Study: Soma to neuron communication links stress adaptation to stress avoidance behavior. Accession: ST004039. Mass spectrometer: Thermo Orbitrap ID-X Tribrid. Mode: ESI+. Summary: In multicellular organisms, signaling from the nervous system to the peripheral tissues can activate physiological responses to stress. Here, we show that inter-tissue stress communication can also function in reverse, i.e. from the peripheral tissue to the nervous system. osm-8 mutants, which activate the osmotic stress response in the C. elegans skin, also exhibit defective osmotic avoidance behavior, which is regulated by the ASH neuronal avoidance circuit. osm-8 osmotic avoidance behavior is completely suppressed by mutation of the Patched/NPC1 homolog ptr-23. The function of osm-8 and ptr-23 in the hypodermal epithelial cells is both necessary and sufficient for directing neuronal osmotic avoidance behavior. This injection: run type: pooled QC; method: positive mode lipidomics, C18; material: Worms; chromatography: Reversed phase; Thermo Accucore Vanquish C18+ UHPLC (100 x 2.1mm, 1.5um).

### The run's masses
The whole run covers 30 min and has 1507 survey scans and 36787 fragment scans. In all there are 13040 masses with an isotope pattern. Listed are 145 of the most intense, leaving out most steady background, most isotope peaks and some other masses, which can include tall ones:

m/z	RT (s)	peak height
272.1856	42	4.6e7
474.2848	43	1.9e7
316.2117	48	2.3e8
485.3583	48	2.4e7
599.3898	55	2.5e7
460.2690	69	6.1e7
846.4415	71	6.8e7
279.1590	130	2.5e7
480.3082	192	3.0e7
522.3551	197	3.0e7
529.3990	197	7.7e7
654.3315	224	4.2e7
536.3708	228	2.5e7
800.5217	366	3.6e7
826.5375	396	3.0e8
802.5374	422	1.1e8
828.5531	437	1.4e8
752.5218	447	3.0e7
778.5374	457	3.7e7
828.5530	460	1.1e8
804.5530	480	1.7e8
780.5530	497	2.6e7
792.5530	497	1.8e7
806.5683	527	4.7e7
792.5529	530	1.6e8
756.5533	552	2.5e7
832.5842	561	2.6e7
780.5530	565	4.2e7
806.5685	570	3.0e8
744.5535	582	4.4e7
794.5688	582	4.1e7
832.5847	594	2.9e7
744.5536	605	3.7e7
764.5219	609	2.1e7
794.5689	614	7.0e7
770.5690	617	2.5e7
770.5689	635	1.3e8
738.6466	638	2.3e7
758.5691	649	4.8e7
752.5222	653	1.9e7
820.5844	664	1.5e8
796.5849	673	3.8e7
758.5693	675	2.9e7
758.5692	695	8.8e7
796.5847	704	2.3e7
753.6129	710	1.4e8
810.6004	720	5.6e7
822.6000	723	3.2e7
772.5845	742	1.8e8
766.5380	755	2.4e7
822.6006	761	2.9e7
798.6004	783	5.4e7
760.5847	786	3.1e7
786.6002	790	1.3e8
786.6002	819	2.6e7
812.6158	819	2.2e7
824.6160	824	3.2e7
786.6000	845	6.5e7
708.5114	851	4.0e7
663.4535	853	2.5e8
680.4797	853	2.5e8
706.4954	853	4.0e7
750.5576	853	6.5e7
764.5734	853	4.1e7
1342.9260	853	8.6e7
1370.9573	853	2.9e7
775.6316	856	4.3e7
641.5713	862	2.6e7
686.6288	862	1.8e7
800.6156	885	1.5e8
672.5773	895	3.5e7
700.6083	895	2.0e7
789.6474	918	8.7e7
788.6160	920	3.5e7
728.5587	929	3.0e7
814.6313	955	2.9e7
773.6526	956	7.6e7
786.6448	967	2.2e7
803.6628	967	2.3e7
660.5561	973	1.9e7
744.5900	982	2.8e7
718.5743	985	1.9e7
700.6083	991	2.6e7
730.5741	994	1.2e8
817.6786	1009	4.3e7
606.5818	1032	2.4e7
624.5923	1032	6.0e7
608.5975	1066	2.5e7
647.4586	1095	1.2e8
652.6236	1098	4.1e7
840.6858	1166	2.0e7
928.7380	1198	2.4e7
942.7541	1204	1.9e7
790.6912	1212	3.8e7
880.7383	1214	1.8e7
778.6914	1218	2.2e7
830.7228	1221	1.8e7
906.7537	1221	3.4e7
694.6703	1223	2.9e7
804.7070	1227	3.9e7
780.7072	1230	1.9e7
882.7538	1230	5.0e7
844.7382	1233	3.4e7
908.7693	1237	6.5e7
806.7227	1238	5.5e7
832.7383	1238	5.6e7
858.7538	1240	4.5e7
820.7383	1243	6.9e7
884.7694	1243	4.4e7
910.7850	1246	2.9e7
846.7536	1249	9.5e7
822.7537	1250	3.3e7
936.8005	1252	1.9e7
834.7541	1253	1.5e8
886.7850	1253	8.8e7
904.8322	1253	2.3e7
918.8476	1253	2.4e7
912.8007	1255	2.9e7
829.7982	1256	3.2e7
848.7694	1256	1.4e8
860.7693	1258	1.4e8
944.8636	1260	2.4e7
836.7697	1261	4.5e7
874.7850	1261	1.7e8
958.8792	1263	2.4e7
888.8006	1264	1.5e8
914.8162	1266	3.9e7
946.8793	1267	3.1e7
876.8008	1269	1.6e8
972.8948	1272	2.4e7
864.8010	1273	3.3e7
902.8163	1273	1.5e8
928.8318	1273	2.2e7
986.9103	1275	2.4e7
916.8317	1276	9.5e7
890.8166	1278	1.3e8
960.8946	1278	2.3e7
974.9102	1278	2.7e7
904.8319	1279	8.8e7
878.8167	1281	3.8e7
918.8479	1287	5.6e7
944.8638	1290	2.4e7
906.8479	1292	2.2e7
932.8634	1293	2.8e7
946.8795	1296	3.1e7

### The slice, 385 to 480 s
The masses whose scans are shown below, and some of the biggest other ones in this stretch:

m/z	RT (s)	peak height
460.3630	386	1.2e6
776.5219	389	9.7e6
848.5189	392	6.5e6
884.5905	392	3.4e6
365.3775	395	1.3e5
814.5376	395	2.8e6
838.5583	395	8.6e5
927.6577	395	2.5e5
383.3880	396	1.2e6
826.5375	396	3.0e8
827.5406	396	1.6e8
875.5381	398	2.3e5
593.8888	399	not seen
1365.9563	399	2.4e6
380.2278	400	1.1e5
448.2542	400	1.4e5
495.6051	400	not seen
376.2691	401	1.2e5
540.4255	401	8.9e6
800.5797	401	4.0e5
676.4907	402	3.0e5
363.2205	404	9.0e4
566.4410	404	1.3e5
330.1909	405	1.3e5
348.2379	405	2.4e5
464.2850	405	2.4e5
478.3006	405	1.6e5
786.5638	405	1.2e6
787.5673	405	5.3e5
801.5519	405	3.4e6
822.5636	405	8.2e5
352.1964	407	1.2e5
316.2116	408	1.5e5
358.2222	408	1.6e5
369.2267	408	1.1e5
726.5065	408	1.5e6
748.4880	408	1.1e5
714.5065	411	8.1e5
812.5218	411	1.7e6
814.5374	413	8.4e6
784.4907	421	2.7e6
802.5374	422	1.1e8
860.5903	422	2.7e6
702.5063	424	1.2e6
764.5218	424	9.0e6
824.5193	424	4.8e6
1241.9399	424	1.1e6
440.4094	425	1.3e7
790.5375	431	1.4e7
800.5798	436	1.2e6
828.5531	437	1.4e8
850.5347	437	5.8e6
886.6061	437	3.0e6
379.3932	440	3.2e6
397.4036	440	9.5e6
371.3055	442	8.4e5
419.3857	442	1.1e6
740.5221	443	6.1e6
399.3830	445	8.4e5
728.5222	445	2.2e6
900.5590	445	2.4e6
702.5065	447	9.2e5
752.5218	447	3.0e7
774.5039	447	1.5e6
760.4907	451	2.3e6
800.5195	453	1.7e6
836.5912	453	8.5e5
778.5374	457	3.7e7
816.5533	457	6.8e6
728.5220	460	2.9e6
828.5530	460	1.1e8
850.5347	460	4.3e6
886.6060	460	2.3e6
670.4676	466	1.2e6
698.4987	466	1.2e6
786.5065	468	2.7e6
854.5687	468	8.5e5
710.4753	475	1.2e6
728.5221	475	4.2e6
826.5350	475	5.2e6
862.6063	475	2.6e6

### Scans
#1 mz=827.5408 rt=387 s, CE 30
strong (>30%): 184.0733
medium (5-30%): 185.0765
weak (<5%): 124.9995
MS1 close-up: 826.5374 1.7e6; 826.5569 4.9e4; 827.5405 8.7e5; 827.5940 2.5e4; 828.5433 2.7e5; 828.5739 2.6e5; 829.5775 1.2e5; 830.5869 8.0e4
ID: Lipid PC 40:10 (C48H76NO8P, [M+H]+); chains and positions are not fixed. What was isolated is the M+1 isotope of that ion.

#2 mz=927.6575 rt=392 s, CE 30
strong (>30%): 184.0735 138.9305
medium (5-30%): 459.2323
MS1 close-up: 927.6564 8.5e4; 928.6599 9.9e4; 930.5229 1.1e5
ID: Ion formula probably C54H92N2O8P+.
Peaks:
- m/z 184.0735 C5H15NO4P+
- m/z 459.2323 C33H31O2+

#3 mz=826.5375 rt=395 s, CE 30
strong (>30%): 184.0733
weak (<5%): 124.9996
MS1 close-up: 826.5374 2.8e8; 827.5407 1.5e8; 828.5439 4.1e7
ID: Lipid PC 40:10 (C48H76NO8P, [M+H]+); chains and positions are not fixed.
Peaks:
- m/z 184.0733 C5H15NO4P+

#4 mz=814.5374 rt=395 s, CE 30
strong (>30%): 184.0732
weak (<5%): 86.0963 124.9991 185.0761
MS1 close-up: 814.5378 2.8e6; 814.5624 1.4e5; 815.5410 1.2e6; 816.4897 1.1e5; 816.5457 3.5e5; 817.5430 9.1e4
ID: Ion formula probably C47H77NO8P+.
Peaks:
- m/z 86.0963 C5H12N+
- m/z 184.0732 C5H15NO4P+

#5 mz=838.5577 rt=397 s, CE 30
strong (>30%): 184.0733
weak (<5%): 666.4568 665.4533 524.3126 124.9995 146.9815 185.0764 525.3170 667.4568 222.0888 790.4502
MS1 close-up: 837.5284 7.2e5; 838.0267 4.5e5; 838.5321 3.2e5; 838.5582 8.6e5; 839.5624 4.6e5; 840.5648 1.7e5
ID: Composition C46H81NO10P+; not identified further. Likely class: Glycerophospholipids.
Peaks:
- m/z 184.0733 C5H15NO4P+

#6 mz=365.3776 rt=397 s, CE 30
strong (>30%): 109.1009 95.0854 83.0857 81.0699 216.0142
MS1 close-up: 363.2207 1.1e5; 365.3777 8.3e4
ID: Ion formula probably C25H49O+.
Peaks:
- m/z 81.0699 C6H9+
- m/z 83.0857 C6H11+
- m/z 95.0854 C7H11+
- m/z 109.1009 C8H13+

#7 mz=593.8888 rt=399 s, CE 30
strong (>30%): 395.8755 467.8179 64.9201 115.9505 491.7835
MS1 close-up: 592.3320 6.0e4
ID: Likely inorganic or metal-containing ion.

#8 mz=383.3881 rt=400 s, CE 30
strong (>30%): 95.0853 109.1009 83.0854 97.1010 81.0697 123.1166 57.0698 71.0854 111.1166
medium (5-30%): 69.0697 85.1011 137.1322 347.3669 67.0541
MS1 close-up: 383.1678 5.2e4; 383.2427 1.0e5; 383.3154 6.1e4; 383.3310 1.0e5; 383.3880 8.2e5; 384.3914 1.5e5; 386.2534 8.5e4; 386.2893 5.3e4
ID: Likely formula C25H50O2 ([M+H]+, ion C25H51O2+).
Peaks:
- m/z 57.0698 C4H9+
- m/z 67.0541 C5H7+
- m/z 69.0697 C5H9+
- m/z 71.0854 C5H11+
- m/z 81.0697 C6H9+
- m/z 83.0854 C6H11+
- m/z 85.1011 C6H13+
- m/z 95.0853 C7H11+
- m/z 97.1010 C7H13+
- m/z 109.1009 C8H13+
- m/z 111.1166 C8H15+
- m/z 123.1166 C9H15+
- m/z 137.1322 C10H17+
- m/z 347.3669 C25H47+ loss of 2 H2O

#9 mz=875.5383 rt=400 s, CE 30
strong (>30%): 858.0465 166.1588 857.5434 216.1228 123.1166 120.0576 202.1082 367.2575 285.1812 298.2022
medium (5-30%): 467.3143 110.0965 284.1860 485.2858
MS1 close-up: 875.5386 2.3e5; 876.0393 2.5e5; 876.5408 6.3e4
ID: By mass alone: 166.1588 C11H20N+, 123.1166 C9H15+, 110.0965 C7H12N+. Formula: undetermined. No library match. The spectrum may be mixed.

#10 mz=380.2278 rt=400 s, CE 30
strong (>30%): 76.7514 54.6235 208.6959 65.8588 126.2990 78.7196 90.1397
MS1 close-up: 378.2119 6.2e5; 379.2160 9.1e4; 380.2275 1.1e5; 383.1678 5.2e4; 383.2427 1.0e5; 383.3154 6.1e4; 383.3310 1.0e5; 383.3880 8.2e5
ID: Ion formula probably C17H34NO8+. This ion alone may not settle the call. Some main peaks are unassigned, so the spectrum may be mixed.

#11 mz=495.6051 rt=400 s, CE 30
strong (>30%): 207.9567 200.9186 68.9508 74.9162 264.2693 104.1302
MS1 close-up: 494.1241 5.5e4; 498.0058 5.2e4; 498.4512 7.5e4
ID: Likely inorganic or metal-containing ion.

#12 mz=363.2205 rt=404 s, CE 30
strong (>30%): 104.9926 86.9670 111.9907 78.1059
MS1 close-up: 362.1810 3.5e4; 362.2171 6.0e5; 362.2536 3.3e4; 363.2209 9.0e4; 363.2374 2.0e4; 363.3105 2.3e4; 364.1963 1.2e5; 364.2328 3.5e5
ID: Ion formula probably C17H32NO7+. What was isolated is the M+1 isotope of that ion.

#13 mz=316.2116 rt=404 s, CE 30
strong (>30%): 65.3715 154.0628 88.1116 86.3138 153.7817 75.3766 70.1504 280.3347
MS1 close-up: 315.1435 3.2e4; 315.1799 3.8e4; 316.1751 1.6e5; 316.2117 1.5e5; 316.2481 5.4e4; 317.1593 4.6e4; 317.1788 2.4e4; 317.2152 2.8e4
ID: Composition C16H30NO5+; not identified further. A better scan would help confirm this. Some main peaks are unassigned, so the spectrum may be mixed. The spectrum may be mixed.

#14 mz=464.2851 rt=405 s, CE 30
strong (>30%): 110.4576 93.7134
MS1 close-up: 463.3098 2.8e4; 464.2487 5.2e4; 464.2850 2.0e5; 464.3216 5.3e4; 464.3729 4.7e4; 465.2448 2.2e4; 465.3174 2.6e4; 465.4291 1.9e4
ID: Ion formula probably C22H42NO9+. This ion alone may not settle the call. Some main peaks are unassigned, so the spectrum may be mixed.

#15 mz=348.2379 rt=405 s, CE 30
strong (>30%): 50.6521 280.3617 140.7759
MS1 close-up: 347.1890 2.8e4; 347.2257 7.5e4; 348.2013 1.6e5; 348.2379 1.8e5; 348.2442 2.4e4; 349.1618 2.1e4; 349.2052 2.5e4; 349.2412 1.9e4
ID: Ion formula probably C17H34NO6+. A better scan would help confirm this. Some main peaks are unassigned, so the spectrum may be mixed. The spectrum may be mixed.

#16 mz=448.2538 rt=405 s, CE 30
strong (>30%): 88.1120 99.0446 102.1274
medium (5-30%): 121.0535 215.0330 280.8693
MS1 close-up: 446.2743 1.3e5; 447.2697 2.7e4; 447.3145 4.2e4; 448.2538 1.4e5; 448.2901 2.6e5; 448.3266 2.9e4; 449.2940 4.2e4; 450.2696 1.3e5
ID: By mass alone: 102.1274 C6H16N+, 88.1120 C5H14N+. Formula: undetermined. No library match. The spectrum may be mixed.

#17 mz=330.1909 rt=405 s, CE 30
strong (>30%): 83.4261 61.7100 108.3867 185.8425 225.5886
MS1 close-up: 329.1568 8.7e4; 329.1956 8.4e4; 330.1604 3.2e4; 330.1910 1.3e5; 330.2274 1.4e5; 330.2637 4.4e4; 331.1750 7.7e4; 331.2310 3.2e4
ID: Ion formula probably C16H28NO6+. A better scan would help confirm this. Some main peaks are unassigned, so the spectrum may be mixed. The spectrum may be mixed.

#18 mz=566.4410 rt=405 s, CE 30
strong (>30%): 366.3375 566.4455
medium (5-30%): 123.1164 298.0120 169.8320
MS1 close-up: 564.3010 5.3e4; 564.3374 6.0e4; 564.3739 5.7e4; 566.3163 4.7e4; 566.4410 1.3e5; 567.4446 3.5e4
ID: Ion formula probably C33H60NO6+. A better scan would help confirm this.

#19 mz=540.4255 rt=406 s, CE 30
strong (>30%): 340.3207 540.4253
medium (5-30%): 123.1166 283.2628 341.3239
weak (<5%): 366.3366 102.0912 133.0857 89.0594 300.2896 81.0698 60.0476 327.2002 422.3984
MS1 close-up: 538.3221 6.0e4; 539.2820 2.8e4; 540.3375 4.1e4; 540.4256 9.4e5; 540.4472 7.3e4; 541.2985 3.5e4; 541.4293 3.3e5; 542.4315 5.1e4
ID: Composition C31H58NO6+; not identified further. Likely class: Fatty Acyls.
Peaks:
- m/z 102.0912 C5H12NO+
- m/z 123.1166 C9H15+
- m/z 283.2628 C18H35O2+
- m/z 340.3207 C21H42NO2+
- m/z 366.3366 C23H44NO2+ loss of C8H14O4
- m/z 540.4253 precursor

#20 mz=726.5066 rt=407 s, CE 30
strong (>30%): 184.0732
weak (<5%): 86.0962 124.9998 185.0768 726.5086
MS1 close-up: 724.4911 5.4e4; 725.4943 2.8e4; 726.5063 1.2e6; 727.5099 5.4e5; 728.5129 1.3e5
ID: Likely formula C40H72NO8P ([M+H]+, ion C40H73NO8P+). Likely class: Glycerophospholipids.
Peaks:
- m/z 184.0732 C5H15NO4P+
- m/z 726.5086 precursor

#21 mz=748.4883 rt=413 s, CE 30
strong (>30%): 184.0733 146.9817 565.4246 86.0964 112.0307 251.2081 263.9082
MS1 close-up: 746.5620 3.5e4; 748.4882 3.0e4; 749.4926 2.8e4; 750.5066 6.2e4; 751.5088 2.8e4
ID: Elutes with scan 20, and together they fit one molecule, C40H72NO8P, as [M+H]+ there and [M+Na]+ here. So this ion is probably C40H72NNaO8P+.
Peaks:
- m/z 86.0964 C5H12N+
- m/z 146.9817 C2H5NaO4P+
- m/z 565.4246 C37H57O4+

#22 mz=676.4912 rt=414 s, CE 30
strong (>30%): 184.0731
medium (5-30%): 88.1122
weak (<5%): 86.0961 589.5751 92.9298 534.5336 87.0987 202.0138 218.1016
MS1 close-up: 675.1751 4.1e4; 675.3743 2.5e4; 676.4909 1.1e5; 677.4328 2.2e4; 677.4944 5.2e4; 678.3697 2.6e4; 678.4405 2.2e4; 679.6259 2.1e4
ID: Lipid: PC 28:1 (C36H70NO8P, [M+H]+). Sum composition; the individual chains are not resolved.
Peaks:
- m/z 86.0961 C5H12N+
- m/z 88.1122 C5H14N+
- m/z 184.0731 C5H15NO4P+

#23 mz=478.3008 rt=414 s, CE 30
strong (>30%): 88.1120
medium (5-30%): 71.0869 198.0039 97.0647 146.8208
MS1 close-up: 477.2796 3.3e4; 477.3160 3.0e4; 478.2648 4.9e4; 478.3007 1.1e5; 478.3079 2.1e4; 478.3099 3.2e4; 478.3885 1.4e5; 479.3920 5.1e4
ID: By mass alone: 97.0647 C6H9O+, 88.1120 C5H14N+. Formula: undetermined. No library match. The spectrum may be mixed.

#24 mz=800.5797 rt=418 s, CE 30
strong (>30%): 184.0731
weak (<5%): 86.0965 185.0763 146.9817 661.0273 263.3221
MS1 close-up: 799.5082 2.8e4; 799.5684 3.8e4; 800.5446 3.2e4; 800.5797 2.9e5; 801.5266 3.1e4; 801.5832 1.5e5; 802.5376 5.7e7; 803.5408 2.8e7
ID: Composition C44H83NO9P+; not identified further. Likely class: Glycerophospholipids.
Peaks:
- m/z 184.0731 C5H15NO4P+

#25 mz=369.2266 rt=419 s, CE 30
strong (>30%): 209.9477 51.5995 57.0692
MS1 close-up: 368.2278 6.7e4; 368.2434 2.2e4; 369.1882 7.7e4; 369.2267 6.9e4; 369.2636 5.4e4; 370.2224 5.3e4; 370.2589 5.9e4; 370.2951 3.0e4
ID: Ion formula probably C20H33O6+. This ion alone may not settle the call. Some main peaks are unassigned, so the spectrum may be mixed. The spectrum may be mixed.

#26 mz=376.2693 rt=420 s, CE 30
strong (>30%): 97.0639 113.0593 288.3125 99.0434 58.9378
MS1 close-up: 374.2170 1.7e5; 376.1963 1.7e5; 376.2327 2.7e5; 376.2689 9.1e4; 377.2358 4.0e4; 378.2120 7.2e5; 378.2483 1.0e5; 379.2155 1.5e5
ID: Composition C19H38NO6+; not identified further.
Peaks:
- m/z 97.0639 C6H9O+
- m/z 99.0434 C5H7O2+
- m/z 113.0593 C6H9O2+

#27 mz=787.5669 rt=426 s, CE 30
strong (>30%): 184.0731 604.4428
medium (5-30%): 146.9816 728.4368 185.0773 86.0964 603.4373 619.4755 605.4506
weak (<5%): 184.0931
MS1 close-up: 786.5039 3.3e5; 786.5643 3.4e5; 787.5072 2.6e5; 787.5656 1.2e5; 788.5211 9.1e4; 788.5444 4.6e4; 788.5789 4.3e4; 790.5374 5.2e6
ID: Ion formula probably C43H81NO9P+. The spectrum may be mixed.

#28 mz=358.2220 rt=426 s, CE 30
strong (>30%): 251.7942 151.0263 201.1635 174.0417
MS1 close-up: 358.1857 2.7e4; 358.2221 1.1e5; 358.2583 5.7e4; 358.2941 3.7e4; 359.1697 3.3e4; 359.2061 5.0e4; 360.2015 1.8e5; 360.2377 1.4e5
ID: Ion formula probably C18H32NO6+. A better scan would help confirm this. Some main peaks are unassigned, so the spectrum may be mixed. The spectrum may be mixed.

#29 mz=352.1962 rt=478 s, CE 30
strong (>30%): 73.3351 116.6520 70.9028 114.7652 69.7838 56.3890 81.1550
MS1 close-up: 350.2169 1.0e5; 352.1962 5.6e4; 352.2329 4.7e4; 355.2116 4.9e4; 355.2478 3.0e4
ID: Ion formula probably C15H30NO8+. This ion alone may not settle the call. Some main peaks are unassigned, so the spectrum may be mixed.

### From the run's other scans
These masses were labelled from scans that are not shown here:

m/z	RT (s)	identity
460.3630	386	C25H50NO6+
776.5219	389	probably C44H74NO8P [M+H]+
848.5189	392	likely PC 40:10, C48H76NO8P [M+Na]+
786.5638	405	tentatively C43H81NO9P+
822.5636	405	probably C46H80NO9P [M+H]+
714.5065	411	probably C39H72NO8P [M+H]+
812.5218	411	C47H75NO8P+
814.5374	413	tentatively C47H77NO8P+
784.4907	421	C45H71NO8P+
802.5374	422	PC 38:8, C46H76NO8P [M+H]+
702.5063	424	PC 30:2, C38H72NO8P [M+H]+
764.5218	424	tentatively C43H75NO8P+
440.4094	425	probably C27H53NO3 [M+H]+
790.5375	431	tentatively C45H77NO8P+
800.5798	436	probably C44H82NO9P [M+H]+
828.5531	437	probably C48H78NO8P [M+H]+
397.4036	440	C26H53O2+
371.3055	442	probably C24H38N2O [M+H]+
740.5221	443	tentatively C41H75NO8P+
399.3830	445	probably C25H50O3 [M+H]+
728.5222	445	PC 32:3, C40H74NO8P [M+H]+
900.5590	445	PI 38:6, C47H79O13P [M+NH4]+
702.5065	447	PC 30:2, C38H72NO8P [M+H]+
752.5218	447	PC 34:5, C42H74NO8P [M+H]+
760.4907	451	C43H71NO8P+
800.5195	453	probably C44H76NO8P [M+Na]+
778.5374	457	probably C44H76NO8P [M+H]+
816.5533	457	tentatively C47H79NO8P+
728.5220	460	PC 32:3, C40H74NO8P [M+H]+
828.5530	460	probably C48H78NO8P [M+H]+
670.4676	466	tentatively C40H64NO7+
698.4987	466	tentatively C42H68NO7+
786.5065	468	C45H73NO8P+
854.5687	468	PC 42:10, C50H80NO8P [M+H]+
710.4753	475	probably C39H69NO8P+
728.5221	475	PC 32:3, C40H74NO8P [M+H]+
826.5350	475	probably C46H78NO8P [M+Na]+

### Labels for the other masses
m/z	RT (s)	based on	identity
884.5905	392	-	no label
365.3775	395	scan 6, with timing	probably [M+H-H2O]+ of the molecule that gives 383.3880 (C25H50O2)
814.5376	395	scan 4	tentatively C47H77NO8P+
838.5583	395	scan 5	C46H81NO10P+
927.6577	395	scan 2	tentatively C54H92N2O8P+
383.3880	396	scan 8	probably C25H50O2 [M+H]+
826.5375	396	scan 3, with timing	probably [M+H]+ of the molecule that gives 848.5189 (likely PC 40:10)
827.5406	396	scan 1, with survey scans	probably an isotope peak of 826.5375
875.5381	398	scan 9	no label
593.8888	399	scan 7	probably an inorganic or metal-containing ion (not in the survey scan, so doubtful)
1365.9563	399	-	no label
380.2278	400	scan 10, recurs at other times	tentatively C17H34NO8+ (the spectrum may be mixed) (perhaps background, or a peak's tail)
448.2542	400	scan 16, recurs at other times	no label (perhaps background, or a peak's tail)
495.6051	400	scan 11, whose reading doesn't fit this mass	no label
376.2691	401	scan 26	C19H38NO6+
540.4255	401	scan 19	C31H58NO6+
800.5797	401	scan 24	C44H83NO9P+
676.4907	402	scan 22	PC 28:1, C36H70NO8P [M+H]+
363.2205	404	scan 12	perhaps an isotope peak of C17H32NO7+
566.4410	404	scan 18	tentatively C33H60NO6+
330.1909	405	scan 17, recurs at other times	tentatively C16H28NO6+ (the spectrum may be mixed) (perhaps background, or a peak's tail)
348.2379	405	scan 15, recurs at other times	tentatively C17H34NO6+ (the spectrum may be mixed) (perhaps background, or a peak's tail)
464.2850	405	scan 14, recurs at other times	tentatively C22H42NO9+ (the spectrum may be mixed) (perhaps background, or a peak's tail)
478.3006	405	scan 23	no label
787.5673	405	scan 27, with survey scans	probably an isotope peak of 786.5638
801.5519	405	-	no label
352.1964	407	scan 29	tentatively C15H30NO8+ (the spectrum may be mixed)
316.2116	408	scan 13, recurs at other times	probably C16H30NO5+ (the spectrum may be mixed) (perhaps background, or a peak's tail)
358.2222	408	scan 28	tentatively C18H32NO6+ (the spectrum may be mixed)
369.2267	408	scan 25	tentatively C20H33O6+ (the spectrum may be mixed)
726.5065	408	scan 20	probably C40H72NO8P [M+H]+
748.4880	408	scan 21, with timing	probably [M+Na]+ of the molecule that gives 726.5065 (C40H72NO8P)
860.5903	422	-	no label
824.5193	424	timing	probably [M+Na]+ of the molecule that gives 802.5374 (PC 38:8)
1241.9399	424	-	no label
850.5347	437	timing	probably [M+Na]+ of the molecule that gives 828.5531 (C48H78NO8P)
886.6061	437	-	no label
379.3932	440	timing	probably [M+H-H2O]+ of the molecule that gives 397.4036 (C26H52O2)
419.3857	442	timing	probably [M+Na]+ of the molecule that gives 397.4036 (C26H52O2)
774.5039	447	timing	probably [M+Na]+ of the molecule that gives 752.5218 (PC 34:5)
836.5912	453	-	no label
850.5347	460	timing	probably [M+Na]+ of the molecule that gives 828.5530 (C48H78NO8P)
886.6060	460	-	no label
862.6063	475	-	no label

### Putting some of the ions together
- At 392 s, 2 masses probably come from one molecule, likely PC 40:10 (C48H76NO8P): 848.5189 [M+Na]+ and 826.5375 [M+H]+.
- At 396 s, 2 masses probably come from one molecule, C25H50O2: 383.3880 [M+H]+ and 365.3775 [M+H-H2O]+.
- At 408 s, 2 masses probably come from one molecule, C40H72NO8P: 726.5065 [M+H]+ and 748.4880 [M+Na]+.
- At 422 s, 2 masses probably come from one molecule, PC 38:8 (C46H76NO8P): 802.5374 [M+H]+ and 824.5193 [M+Na]+.
- At 437 s, 2 masses probably come from one molecule, C48H78NO8P: 828.5531 [M+H]+ and 850.5347 [M+Na]+.
- At 440 s, 3 masses probably come from one molecule, C26H52O2: 397.4036 [M+H]+, 419.3857 [M+Na]+ and 379.3932 [M+H-H2O]+.
- At 447 s, 2 masses probably come from one molecule, PC 34:5 (C42H74NO8P): 752.5218 [M+H]+ and 774.5039 [M+Na]+.
- At 460 s, 2 masses probably come from one molecule, C48H78NO8P: 828.5530 [M+H]+ and 850.5347 [M+Na]+.